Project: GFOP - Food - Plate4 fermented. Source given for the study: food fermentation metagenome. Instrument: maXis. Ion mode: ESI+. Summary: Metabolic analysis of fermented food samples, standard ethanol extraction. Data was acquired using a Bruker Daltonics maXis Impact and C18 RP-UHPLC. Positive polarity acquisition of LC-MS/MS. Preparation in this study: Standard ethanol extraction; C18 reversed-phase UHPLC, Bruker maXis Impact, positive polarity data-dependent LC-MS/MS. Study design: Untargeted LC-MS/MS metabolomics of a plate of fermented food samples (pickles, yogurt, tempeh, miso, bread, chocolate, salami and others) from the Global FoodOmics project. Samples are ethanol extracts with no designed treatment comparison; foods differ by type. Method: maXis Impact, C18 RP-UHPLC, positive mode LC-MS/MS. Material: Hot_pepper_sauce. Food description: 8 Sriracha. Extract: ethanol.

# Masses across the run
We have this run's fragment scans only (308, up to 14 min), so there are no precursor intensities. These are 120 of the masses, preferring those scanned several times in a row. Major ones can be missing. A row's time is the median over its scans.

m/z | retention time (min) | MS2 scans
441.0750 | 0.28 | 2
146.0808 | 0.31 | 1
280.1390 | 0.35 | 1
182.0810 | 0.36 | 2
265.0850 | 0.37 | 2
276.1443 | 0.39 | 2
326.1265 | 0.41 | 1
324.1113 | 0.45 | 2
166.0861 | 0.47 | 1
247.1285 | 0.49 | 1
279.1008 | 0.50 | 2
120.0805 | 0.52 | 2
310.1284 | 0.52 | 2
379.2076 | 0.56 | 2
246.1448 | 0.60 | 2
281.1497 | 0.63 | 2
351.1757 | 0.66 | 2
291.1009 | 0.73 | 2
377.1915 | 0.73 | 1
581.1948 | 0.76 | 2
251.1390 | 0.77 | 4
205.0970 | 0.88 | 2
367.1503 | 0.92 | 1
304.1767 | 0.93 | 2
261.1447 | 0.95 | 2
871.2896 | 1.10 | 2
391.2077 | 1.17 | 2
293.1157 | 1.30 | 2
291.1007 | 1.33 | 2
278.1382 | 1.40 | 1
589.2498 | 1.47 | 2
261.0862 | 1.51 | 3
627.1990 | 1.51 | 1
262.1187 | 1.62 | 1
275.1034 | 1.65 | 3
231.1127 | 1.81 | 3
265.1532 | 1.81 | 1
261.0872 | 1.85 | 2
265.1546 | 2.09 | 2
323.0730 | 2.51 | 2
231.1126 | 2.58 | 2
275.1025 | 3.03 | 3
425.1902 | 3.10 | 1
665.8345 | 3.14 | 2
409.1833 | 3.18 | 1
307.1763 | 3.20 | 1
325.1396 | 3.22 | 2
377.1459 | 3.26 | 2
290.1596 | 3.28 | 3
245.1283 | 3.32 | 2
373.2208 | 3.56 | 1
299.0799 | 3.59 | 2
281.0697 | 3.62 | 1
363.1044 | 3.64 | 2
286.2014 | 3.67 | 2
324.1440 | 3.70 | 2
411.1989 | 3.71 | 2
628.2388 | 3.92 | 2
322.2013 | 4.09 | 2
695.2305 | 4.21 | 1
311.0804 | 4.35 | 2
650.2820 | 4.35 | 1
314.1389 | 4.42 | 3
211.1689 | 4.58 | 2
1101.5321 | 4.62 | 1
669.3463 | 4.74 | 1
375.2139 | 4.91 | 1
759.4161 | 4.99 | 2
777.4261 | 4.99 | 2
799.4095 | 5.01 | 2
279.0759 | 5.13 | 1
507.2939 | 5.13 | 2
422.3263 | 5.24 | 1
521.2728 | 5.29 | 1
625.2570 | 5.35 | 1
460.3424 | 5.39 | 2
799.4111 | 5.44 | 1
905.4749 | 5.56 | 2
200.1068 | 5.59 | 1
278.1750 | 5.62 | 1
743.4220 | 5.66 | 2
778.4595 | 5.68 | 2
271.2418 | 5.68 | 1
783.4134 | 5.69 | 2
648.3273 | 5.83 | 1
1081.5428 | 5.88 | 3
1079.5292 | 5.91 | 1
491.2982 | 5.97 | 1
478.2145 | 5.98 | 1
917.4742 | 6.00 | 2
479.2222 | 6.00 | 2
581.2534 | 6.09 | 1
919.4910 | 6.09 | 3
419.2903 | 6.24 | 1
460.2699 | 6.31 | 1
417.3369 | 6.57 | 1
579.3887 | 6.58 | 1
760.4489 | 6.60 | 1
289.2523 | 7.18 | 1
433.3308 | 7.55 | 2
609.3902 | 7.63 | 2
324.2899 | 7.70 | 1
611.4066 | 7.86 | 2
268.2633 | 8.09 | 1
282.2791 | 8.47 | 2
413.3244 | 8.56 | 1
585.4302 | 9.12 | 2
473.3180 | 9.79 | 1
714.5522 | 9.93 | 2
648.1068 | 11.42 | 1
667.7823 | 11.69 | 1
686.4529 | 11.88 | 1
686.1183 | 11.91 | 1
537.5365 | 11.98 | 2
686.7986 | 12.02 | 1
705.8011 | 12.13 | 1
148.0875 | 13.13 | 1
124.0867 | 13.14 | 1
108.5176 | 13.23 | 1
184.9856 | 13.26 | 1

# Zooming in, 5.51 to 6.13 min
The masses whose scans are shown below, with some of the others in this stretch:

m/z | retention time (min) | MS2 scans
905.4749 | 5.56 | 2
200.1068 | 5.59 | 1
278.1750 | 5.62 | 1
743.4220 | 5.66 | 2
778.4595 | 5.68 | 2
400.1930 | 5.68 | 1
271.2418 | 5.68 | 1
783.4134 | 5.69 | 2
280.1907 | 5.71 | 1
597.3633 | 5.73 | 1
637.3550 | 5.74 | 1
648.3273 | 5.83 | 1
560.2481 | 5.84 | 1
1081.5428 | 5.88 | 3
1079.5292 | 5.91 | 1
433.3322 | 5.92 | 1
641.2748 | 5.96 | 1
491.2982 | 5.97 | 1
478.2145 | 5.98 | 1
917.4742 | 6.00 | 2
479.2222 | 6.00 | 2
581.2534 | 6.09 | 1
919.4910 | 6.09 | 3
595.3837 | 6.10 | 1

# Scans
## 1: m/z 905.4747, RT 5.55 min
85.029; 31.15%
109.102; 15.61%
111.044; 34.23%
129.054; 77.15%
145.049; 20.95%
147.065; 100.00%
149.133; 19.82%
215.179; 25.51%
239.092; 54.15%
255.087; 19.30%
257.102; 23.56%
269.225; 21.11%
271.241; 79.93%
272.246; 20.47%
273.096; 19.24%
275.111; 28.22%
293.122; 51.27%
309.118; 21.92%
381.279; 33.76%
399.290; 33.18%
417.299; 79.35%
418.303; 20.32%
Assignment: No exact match. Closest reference: Capsianoside ii, C=CC(C)(CCC=C(C)CCC=C(C)CCC=C(C)COC1OC(C)C(O)C(OC2OC(COC3OC(C)C(O)C(O)C3O)C(O)C(O)C2O)C1O)OC1OC(CO)C(O)C(O)C1OC1OC(CO)C(O)C(O)C1O ([M+H-H2O]+ 1067.5269), shifted by -162.0528 (-C6H10O5). 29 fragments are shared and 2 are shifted. That gives C44H73O19+. The scaffold is a hypothesis.
Peak formulas, by exact mass: 85.029 = C4H5O2+ | 109.102 = C8H13+ | 111.044 = C6H7O2+ | 129.054 = C6H9O3+ | 145.049 = C6H9O4+ | 147.065 = C6H11O4+ | 149.133 = C11H17+ | 215.179 = C16H23+ | 257.102 = C12H17O6+ | 271.241 = C20H31+ | 273.096 = C12H17O7+ | 275.111 = C12H19O7+ | 293.122 = C12H21O8+ | 309.118 = C12H21O9+ | 399.290 = C26H39O3+ | 417.299 = C26H41O4+

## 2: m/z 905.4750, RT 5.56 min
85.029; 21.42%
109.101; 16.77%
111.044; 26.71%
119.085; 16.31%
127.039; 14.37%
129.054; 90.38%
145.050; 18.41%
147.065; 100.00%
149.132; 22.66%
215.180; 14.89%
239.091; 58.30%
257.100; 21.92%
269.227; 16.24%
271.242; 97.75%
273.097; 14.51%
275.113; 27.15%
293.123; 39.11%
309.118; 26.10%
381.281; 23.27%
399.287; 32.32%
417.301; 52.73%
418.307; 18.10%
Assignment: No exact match. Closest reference: Capsianoside ii, C=CC(C)(CCC=C(C)CCC=C(C)CCC=C(C)COC1OC(C)C(O)C(OC2OC(COC3OC(C)C(O)C(O)C3O)C(O)C(O)C2O)C1O)OC1OC(CO)C(O)C(O)C1OC1OC(CO)C(O)C(O)C1O ([M+H-H2O]+ 1067.5269), shifted by -162.0528 (-C6H10O5). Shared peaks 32, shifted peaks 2. That gives C44H73O19+. The link is tentative.
Peak formulas, by exact mass: 85.029 = C4H5O2+ | 109.101 = C8H13+ | 111.044 = C6H7O2+ | 119.085 = C9H11+ | 127.039 = C6H7O3+ | 129.054 = C6H9O3+ | 145.050 = C6H9O4+ | 147.065 = C6H11O4+ | 149.132 = C11H17+ | 215.180 = C16H23+ | 239.091 = C12H15O5+ | 271.242 = C20H31+ | 273.097 = C12H17O7+ | 275.113 = C12H19O7+ | 293.123 = C12H21O8+ | 309.118 = C12H21O9+ | 399.287 = C26H39O3+

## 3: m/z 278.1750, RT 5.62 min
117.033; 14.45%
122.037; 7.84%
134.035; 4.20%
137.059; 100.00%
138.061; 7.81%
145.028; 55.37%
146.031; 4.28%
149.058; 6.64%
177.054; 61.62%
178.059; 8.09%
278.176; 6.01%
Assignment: Composition C16H24NO3+; not identified further.
Peak formulas, by exact mass: 117.033 = C8H5O+ | 137.059 = C8H9O2+ | 145.028 = C9H5O2+ | 177.054 = C10H9O3+ | 278.176 = C16H24NO3+ (precursor)

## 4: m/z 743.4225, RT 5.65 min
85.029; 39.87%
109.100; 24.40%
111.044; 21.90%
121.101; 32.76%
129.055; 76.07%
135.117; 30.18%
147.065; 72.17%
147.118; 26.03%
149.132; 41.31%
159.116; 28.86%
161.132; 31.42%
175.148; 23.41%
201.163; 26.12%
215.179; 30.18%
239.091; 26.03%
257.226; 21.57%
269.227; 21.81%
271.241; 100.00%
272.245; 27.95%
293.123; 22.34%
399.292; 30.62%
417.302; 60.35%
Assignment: Ion C38H63O14+, likely [M+H]+ of C38H62O14; structure open. Class: Prenol lipids.
Peak formulas, by exact mass: 85.029 = C4H5O2+ | 109.100 = C8H13+ | 111.044 = C6H7O2+ | 121.101 = C9H13+ | 129.055 = C6H9O3+ | 135.117 = C10H15+ | 147.065 = C6H11O4+ | 147.118 = C11H15+ | 149.132 = C11H17+ | 159.116 = C12H15+ | 161.132 = C12H17+ | 175.148 = C13H19+ | 201.163 = C15H21+ | 215.179 = C16H23+ | 239.091 = C12H15O5+ | 257.226 = C19H29+ | 269.227 = C20H29+ | 271.241 = C20H31+ | 293.123 = C12H21O8+

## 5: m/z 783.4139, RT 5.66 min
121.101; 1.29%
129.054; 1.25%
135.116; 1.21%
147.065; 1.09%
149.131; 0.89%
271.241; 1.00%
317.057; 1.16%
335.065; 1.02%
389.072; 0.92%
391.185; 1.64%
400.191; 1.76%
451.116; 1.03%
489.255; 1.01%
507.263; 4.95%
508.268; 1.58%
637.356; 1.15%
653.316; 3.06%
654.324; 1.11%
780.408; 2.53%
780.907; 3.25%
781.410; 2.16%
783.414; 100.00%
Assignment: Composition C38H64NaO15+; not identified further. This ion alone may not settle the call.

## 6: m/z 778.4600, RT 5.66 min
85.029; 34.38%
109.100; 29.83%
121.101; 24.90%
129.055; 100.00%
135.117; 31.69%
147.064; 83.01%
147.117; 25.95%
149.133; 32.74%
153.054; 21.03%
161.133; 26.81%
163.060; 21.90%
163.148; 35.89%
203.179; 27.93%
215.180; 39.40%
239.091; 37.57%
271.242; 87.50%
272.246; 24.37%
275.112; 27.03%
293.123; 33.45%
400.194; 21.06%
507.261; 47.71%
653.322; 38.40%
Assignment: Ion C38H68NO15+, likely [M+NH4]+ of C38H64O15; structure open. Class: Prenol lipids.
Peak formulas, by exact mass: 85.029 = C4H5O2+ | 109.100 = C8H13+ | 121.101 = C9H13+ | 129.055 = C6H9O3+ | 135.117 = C10H15+ | 147.064 = C6H11O4+ | 147.117 = C11H15+ | 149.133 = C11H17+ | 153.054 = C8H9O3+ | 161.133 = C12H17+ | 163.060 = C6H11O5+ | 163.148 = C12H19+ | 203.179 = C15H23+ | 215.180 = C16H23+ | 239.091 = C12H15O5+ | 271.242 = C20H31+ | 275.112 = C12H19O7+ | 293.123 = C12H21O8+

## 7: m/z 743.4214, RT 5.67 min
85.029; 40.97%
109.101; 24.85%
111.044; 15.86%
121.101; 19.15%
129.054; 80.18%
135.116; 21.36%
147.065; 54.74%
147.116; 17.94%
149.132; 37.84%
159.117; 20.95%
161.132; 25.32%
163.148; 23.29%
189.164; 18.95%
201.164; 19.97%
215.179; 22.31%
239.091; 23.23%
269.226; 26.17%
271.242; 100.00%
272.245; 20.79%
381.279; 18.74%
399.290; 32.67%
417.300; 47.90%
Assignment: Comes out with scan 6, and the two masses fit one molecule, C38H64O15, as [M+NH4]+ there and [M+H-H2O]+ here. The ion is then C38H63O14+.
Peak formulas, by exact mass: 85.029 = C4H5O2+ | 109.101 = C8H13+ | 111.044 = C6H7O2+ | 121.101 = C9H13+ | 129.054 = C6H9O3+ | 135.116 = C10H15+ | 147.065 = C6H11O4+ | 147.116 = C11H15+ | 149.132 = C11H17+ | 159.117 = C12H15+ | 161.132 = C12H17+ | 163.148 = C12H19+ | 189.164 = C14H21+ | 201.164 = C15H21+ | 215.179 = C16H23+ | 239.091 = C12H15O5+ | 269.226 = C20H29+ | 271.242 = C20H31+ | 381.279 = C26H37O2+ | 399.290 = C26H39O3+ | 417.300 = C26H41O4+

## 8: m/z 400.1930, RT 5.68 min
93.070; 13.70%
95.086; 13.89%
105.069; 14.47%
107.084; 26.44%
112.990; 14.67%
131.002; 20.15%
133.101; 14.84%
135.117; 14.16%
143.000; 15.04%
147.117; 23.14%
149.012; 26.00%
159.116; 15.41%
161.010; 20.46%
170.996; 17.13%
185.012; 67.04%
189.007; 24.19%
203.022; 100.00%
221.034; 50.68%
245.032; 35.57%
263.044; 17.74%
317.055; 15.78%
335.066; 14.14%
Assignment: Low-mass fragments fit 159.116 C12H15+, 135.117 C10H15+, 133.101 C10H13+, 93.070 C7H9+.

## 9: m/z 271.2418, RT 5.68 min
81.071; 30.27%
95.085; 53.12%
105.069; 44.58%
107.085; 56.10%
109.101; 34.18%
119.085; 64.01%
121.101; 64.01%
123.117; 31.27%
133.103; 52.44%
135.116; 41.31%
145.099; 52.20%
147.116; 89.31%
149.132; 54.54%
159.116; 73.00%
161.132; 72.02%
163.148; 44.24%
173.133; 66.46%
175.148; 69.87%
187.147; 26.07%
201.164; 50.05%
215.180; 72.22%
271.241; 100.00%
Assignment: Composition C20H31+; not identified further.
Peak formulas, by exact mass: 81.071 = C6H9+ | 95.085 = C7H11+ | 105.069 = C8H9+ | 107.085 = C8H11+ | 109.101 = C8H13+ | 119.085 = C9H11+ | 121.101 = C9H13+ | 123.117 = C9H15+ | 135.116 = C10H15+ | 147.116 = C11H15+ | 149.132 = C11H17+ | 159.116 = C12H15+ | 161.132 = C12H17+ | 163.148 = C12H19+ | 173.133 = C13H17+ loss of C7H14 | 175.148 = C13H19+ loss of C7H12 | 187.147 = C14H19+ loss of C6H12 | 201.164 = C15H21+ loss of C5H10 | 215.180 = C16H23+ loss of C4H8 | 271.241 = C20H31+ (precursor)

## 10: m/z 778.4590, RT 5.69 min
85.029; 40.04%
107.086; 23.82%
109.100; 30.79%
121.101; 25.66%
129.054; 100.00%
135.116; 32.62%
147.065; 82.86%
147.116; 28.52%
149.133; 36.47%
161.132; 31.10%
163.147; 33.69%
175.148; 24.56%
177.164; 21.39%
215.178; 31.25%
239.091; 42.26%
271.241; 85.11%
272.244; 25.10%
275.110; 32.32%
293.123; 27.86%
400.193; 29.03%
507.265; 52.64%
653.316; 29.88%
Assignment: Ion C38H68NO15+, likely [M+NH4]+ of C38H64O15; structure open. Class: Prenol lipids.
Peak formulas, by exact mass: 85.029 = C4H5O2+ | 107.086 = C8H11+ | 109.100 = C8H13+ | 121.101 = C9H13+ | 129.054 = C6H9O3+ | 135.116 = C10H15+ | 147.065 = C6H11O4+ | 147.116 = C11H15+ | 161.132 = C12H17+ | 163.147 = C12H19+ | 175.148 = C13H19+ | 177.164 = C13H21+ | 239.091 = C12H15O5+ | 271.241 = C20H31+ | 293.123 = C12H21O8+ | 507.265 = C20H43O14+

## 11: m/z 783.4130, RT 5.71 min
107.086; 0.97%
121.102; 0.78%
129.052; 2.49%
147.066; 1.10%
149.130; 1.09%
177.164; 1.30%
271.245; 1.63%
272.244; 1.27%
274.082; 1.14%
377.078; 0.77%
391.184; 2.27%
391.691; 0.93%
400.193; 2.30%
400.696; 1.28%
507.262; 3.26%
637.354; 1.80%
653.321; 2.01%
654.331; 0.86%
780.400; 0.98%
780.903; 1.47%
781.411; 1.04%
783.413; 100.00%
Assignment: Elutes with scan 6, and the two masses fit one molecule, C38H64O15, as [M+NH4]+ there and [M+Na]+ here. That would make the ion C38H64NaO15+.

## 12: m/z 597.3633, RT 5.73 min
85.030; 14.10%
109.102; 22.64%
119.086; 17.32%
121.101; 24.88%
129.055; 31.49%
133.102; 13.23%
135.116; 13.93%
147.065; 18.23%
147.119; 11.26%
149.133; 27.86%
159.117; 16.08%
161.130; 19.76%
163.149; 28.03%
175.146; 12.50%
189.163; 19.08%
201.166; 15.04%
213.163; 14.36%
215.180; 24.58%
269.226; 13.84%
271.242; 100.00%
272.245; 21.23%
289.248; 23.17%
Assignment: Composition C32H53O10+; not identified further. Class: Prenol lipids.
Peak formulas, by exact mass: 119.086 = C9H11+ | 121.101 = C9H13+ | 129.055 = C6H9O3+ | 135.116 = C10H15+ | 147.065 = C6H11O4+ | 149.133 = C11H17+ | 159.117 = C12H15+ | 163.149 = C12H19+ | 189.163 = C14H21+ | 213.163 = C16H21+ | 215.180 = C16H23+ | 269.226 = C20H29+ | 271.242 = C20H31+

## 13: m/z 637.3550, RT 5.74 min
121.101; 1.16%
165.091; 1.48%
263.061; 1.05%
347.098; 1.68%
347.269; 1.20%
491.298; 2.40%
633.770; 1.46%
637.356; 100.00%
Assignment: Tentative composition C32H54NaO11+.
Chance of each structure for C32H54O11 [M+Na]+: C=CC(C)(O)CCC1C(=C)CCC2C(C)(COC3OC(CO)C(O)C(O)C3OC3OC(C)C(O)C(O)C3O)CCCC12C 0.16 | C=CC(C)(O)CCC1C(=C)CCC2C(C)(C)C(OC3OC(CO)C(O)C(O)C3OC3OC(C)C(O)C(O)C3O)CCC12C 0.03 | something else 0.81
Peak formulas, by exact mass: 121.101 = C9H13+ | 165.091 = C10H13O2+ | 263.061 = C6H15O11+ | 347.098 = C14H19O10+ | 491.298 = C26H44NaO7+ | 637.356 = C32H54NaO11+ (precursor)

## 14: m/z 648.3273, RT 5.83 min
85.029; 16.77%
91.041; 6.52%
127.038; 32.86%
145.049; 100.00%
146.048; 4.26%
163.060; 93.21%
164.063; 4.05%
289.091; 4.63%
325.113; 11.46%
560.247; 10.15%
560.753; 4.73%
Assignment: Low-mass fragments fit 163.060 C6H11O5+, 85.029 C4H5O2+.

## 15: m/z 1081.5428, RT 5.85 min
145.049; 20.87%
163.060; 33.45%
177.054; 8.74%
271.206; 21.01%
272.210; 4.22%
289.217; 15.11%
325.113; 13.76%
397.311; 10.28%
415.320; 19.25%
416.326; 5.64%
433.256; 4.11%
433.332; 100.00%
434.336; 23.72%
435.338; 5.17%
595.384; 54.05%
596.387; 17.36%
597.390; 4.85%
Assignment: Level 3: related to the [M+H-H2O]+ ion of Tomatoside A, CC(CCC1(O)OC2CC3C4CCC5CC(OC6OC(CO)C(OC7OC(CO)C(O)C(O)C7OC7OC(CO)C(O)C(O)C7O)C(O)C6O)CCC5(C)C4CCC3(C)C2C1C)COC1OC(CO)C(O)C(O)C1O, with +O (+15.9949 Da). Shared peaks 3, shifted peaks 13. Ion formula C51H85O24+. The scaffold is a hypothesis.
Peak formulas, by exact mass: 145.049 = C6H9O4+ | 163.060 = C6H11O5+ | 271.206 = C19H27O+ | 289.217 = C19H29O2+ | 325.113 = C12H21O10+ | 433.332 = C27H45O4+ | 595.384 = C33H55O9+

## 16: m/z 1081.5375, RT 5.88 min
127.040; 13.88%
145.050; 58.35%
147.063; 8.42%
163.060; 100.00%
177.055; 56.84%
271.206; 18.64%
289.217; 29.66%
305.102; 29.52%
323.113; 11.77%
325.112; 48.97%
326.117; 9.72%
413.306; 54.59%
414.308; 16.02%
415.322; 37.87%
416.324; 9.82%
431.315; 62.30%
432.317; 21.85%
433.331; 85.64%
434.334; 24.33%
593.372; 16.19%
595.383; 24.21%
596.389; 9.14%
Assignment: Composition C51H85O24+; not identified further. Class: Steroids and steroid derivatives.
Peak formulas, by exact mass: 145.050 = C6H9O4+ | 163.060 = C6H11O5+ | 177.055 = C10H9O3+ | 305.102 = C16H17O6+ | 323.113 = C16H19O7+ | 325.112 = C12H21O10+ | 431.315 = C27H43O4+ | 433.331 = C27H45O4+ | 595.383 = C33H55O9+

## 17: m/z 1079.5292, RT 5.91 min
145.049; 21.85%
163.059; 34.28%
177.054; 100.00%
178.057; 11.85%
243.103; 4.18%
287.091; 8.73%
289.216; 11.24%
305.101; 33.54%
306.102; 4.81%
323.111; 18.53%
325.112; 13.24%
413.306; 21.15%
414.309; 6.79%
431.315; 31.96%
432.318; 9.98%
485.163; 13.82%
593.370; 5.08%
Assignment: Composition C51H83O24+; not identified further. Class: Steroids and steroid derivatives.
Peak formulas, by exact mass: 145.049 = C6H9O4+ | 163.059 = C6H11O5+ | 177.054 = C10H9O3+ | 287.091 = C16H15O5+ | 289.216 = C19H29O2+ | 305.101 = C16H17O6+ | 323.111 = C16H19O7+ | 325.112 = C12H21O10+ | 413.306 = C27H41O3+ | 431.315 = C27H43O4+ | 485.163 = C22H29O12+

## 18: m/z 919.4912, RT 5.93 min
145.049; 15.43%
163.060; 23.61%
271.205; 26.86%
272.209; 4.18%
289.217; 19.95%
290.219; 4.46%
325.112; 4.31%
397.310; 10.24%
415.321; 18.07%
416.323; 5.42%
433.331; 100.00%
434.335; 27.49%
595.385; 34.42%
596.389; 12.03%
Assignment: Ion C45H75O19+, likely [M+H]+ of C45H74O19; structure open. Class: Steroids and steroid derivatives.
Chance of each structure for C45H74O19 [M+H]+: CC1=C(CCC(C)COC2OC(CO)C(O)C(O)C2O)OC2CC3C4CCC5CC(OC6OC(CO)C(O)C(O)C6OC6OC(CO)C(O)C(O)C6O)C(O)CC5(C)C4CCC3(C)C12 0.04 | CC1CCC2(OC1)OC1CC3C4CCC5CC(OC6OC(CO)C(O)C(OC7OC(CO)C(O)C(O)C7OC7OC(CO)C(O)C(O)C7O)C6O)C(O)CC5(C)C4CCC3(C)C1C2C 0.04 | CC1CCC2(OC1)OC1CC3C4CCC5CC(OC6OC(CO)C(OC7OC(CO)C(O)C(O)C7O)C(O)C6OC6OC(CO)C(O)C(O)C6O)C(O)CC5(C)C4CCC3(C)C1C2C 0.03 | something else 0.89
Peak formulas, by exact mass: 145.049 = C6H9O4+ | 163.060 = C6H11O5+ | 271.205 = C19H27O+ | 289.217 = C19H29O2+ | 325.112 = C12H21O10+ | 397.310 = C27H41O2+ | 415.321 = C27H43O3+ | 433.331 = C27H45O4+ | 595.385 = C33H55O9+

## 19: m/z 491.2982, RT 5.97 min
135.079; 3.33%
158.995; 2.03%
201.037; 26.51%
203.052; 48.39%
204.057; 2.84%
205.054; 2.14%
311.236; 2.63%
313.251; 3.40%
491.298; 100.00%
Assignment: Ion C26H44NaO7+, likely [M+Na]+ of C26H44O7; structure open. Class: Prenol lipids.
Peak formulas, by exact mass: 135.079 = C7H12NaO+ | 201.037 = C6H10NaO6+ | 203.052 = C6H12NaO6+ | 313.251 = C20H34NaO+ | 491.298 = C26H44NaO7+ (precursor)

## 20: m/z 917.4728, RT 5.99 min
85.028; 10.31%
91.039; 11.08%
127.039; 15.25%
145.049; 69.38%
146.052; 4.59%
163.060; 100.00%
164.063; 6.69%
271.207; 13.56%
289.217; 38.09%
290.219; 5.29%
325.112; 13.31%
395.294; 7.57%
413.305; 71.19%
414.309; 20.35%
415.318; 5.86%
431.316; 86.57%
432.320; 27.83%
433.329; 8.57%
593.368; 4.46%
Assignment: Composition C45H73O19+; not identified further. Class: Steroids and steroid derivatives.
Chance of each structure for C45H72O19 [M+H]+: C=C1CCC2(OC1)OC1CC3C4CCC5CC(OC6OC(CO)C(OC7OC(CO)C(O)C(O)C7OC7OC(CO)C(O)C(O)C7O)C(O)C6O)C(O)CC5(C)C4CCC3(C)C1C2C 0.08 | C=C(CCC1=C(C)C2C(CC3C4CCC5CC(OC6OC(CO)C(O)C(O)C6OC6OC(CO)C(O)C(O)C6O)C(O)CC5(C)C4CCC32C)O1)COC1OC(CO)C(O)C(O)C1O 0.04 | something else 0.88
Peak formulas, by exact mass: 85.028 = C4H5O2+ | 91.039 = C3H7O3+ | 127.039 = C6H7O3+ | 145.049 = C6H9O4+ | 163.060 = C6H11O5+ | 289.217 = C19H29O2+ | 325.112 = C12H21O10+ | 395.294 = C27H39O2+ | 413.305 = C27H41O3+ | 431.316 = C27H43O4+ | 593.368 = C33H53O9+

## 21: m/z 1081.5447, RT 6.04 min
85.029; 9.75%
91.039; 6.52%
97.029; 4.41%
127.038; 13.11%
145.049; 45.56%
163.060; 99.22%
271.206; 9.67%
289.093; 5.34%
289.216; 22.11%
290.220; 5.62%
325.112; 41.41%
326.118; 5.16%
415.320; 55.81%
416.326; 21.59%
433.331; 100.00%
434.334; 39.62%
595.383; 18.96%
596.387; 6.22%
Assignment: Composition C51H85O24+; not identified further.
Peak formulas, by exact mass: 85.029 = C4H5O2+ | 91.039 = C3H7O3+ | 127.038 = C6H7O3+ | 145.049 = C6H9O4+ | 163.060 = C6H11O5+ | 271.206 = C19H27O+ | 289.216 = C19H29O2+ | 325.112 = C12H21O10+ | 415.320 = C27H43O3+ | 433.331 = C27H45O4+ | 595.383 = C33H55O9+

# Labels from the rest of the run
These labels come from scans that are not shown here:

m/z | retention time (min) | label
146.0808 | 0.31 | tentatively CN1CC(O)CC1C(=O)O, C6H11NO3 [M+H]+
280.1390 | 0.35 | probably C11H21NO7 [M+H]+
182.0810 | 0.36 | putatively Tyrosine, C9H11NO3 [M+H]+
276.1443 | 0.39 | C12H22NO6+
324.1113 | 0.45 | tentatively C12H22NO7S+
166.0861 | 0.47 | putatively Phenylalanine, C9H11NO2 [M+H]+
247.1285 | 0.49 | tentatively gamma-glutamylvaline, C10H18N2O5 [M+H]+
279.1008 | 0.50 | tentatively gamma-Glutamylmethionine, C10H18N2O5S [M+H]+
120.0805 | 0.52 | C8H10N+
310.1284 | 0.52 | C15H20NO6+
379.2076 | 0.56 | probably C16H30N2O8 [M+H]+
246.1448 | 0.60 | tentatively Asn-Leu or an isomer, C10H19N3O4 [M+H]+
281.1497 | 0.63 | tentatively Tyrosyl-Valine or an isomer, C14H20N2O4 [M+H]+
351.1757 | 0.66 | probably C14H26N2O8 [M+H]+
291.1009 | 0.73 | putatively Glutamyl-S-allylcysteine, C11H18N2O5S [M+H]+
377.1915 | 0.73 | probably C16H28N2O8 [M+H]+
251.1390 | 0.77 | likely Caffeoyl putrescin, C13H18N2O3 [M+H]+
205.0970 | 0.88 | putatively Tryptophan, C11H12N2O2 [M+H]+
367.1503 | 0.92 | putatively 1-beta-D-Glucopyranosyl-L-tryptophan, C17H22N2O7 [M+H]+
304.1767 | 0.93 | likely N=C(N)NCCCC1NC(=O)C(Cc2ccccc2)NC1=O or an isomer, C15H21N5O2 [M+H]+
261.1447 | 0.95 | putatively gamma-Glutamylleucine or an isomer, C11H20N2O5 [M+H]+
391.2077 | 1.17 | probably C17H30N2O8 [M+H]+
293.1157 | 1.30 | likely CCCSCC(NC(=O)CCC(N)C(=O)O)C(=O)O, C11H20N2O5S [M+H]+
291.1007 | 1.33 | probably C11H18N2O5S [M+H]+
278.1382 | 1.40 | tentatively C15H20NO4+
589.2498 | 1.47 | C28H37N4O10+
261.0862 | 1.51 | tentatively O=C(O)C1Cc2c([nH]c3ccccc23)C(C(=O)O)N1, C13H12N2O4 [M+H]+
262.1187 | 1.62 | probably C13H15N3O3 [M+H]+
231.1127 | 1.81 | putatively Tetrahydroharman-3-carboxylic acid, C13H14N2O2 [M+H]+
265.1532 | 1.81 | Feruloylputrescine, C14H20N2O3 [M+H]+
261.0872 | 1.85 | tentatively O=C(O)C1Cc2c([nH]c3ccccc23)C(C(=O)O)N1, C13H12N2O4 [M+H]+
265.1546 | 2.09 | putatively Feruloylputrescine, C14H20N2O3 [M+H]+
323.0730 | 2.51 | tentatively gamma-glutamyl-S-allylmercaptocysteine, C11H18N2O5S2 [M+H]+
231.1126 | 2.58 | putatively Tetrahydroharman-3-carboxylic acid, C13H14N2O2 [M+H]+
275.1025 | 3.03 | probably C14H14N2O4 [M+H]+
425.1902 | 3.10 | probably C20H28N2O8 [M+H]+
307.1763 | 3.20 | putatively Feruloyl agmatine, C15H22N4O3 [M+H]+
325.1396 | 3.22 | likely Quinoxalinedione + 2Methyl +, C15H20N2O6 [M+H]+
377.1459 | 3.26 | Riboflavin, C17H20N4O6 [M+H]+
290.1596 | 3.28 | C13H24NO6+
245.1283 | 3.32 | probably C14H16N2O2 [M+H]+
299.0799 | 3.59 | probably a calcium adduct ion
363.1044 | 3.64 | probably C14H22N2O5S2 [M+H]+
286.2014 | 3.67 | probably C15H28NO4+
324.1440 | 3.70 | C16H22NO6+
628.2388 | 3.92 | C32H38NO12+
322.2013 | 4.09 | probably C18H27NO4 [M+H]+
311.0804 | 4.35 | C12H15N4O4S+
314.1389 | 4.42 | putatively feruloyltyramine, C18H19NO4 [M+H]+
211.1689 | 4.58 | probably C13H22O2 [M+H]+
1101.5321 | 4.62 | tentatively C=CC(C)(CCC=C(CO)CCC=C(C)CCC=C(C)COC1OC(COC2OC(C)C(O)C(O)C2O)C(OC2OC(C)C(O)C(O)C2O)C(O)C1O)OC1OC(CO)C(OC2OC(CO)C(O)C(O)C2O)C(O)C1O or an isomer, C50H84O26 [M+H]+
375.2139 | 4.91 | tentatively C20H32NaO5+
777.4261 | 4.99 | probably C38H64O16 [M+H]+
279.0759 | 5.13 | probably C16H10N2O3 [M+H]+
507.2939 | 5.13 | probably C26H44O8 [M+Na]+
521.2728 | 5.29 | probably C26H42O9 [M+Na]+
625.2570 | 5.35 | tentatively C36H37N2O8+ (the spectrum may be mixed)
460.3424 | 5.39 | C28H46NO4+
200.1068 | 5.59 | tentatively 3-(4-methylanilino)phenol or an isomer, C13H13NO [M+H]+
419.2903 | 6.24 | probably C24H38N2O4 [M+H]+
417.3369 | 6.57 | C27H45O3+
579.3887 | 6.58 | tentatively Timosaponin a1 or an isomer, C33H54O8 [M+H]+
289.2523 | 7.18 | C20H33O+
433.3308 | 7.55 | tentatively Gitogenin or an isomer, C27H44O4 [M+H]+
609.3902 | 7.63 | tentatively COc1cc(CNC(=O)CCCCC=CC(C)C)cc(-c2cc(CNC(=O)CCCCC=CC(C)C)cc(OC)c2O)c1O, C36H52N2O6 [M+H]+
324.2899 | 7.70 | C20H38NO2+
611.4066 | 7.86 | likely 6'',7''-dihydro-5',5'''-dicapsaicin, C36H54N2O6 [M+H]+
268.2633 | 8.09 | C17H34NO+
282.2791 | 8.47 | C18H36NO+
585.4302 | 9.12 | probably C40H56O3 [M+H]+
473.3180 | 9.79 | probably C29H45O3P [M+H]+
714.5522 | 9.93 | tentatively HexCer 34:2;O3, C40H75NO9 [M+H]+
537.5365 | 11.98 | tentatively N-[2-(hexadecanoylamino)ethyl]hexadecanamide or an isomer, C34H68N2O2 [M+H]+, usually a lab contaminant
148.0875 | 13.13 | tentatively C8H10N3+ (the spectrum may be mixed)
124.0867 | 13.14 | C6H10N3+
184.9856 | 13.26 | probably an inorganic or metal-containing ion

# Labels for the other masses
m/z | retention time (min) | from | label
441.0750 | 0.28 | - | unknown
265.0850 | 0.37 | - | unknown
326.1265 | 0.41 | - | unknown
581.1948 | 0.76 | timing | probably [2M+H]+ of the molecule that gives 291.1009 (putatively Glutamyl-S-allylcysteine)
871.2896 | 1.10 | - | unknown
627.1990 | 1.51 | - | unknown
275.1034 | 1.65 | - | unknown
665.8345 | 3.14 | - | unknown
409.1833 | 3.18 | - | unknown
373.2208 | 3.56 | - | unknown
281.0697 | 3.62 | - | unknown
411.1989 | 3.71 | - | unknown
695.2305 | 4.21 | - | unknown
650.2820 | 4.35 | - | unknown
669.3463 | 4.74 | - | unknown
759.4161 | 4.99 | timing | probably [M+H-H2O]+ of the molecule that gives 777.4261 (C38H64O16)
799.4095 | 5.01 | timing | probably [M+Na]+ of the molecule that gives 777.4261 (C38H64O16)
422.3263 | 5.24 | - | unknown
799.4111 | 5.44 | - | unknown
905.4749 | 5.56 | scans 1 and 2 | C44H73O19+
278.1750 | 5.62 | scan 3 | C16H24NO3+
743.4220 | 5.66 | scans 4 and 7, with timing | probably [M+H-H2O]+ of the molecule that gives 778.4595 (C38H64O15)
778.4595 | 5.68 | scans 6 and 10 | probably C38H64O15 [M+NH4]+
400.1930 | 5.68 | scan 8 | unknown
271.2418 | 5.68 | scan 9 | C20H31+
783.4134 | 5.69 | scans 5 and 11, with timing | probably [M+Na]+ of the molecule that gives 778.4595 (C38H64O15)
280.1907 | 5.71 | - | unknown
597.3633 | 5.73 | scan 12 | C32H53O10+
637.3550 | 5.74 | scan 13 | tentatively C32H54NaO11+
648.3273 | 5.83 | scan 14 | unknown
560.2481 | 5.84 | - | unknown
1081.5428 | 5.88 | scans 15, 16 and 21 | C51H85O24+
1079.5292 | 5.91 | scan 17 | C51H83O24+
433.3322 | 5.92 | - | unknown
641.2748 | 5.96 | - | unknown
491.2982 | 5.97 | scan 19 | probably C26H44O7 [M+Na]+
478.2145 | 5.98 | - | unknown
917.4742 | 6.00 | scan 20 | C45H73O19+
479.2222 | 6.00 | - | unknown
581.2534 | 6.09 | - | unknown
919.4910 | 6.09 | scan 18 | probably C45H74O19 [M+H]+
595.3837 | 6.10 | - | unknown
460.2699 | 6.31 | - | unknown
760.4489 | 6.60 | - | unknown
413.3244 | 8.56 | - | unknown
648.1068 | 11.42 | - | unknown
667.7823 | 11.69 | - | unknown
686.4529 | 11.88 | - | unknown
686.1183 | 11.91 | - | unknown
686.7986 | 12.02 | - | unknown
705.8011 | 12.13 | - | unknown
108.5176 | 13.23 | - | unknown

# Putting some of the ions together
- At 0.73 min, 2 masses probably come from one molecule, putatively Glutamyl-S-allylcysteine (C11H18N2O5S): 291.1009 [M+H]+ and 581.1948 [2M+H]+.
- At 4.99 min, 3 masses probably come from one molecule, C38H64O16: 777.4261 [M+H]+, 799.4095 [M+Na]+ and 759.4161 [M+H-H2O]+.
- At 5.68 min, 3 masses probably come from one molecule, C38H64O15: 778.4595 [M+NH4]+, 783.4134 [M+Na]+ and 743.4220 [M+H-H2O]+.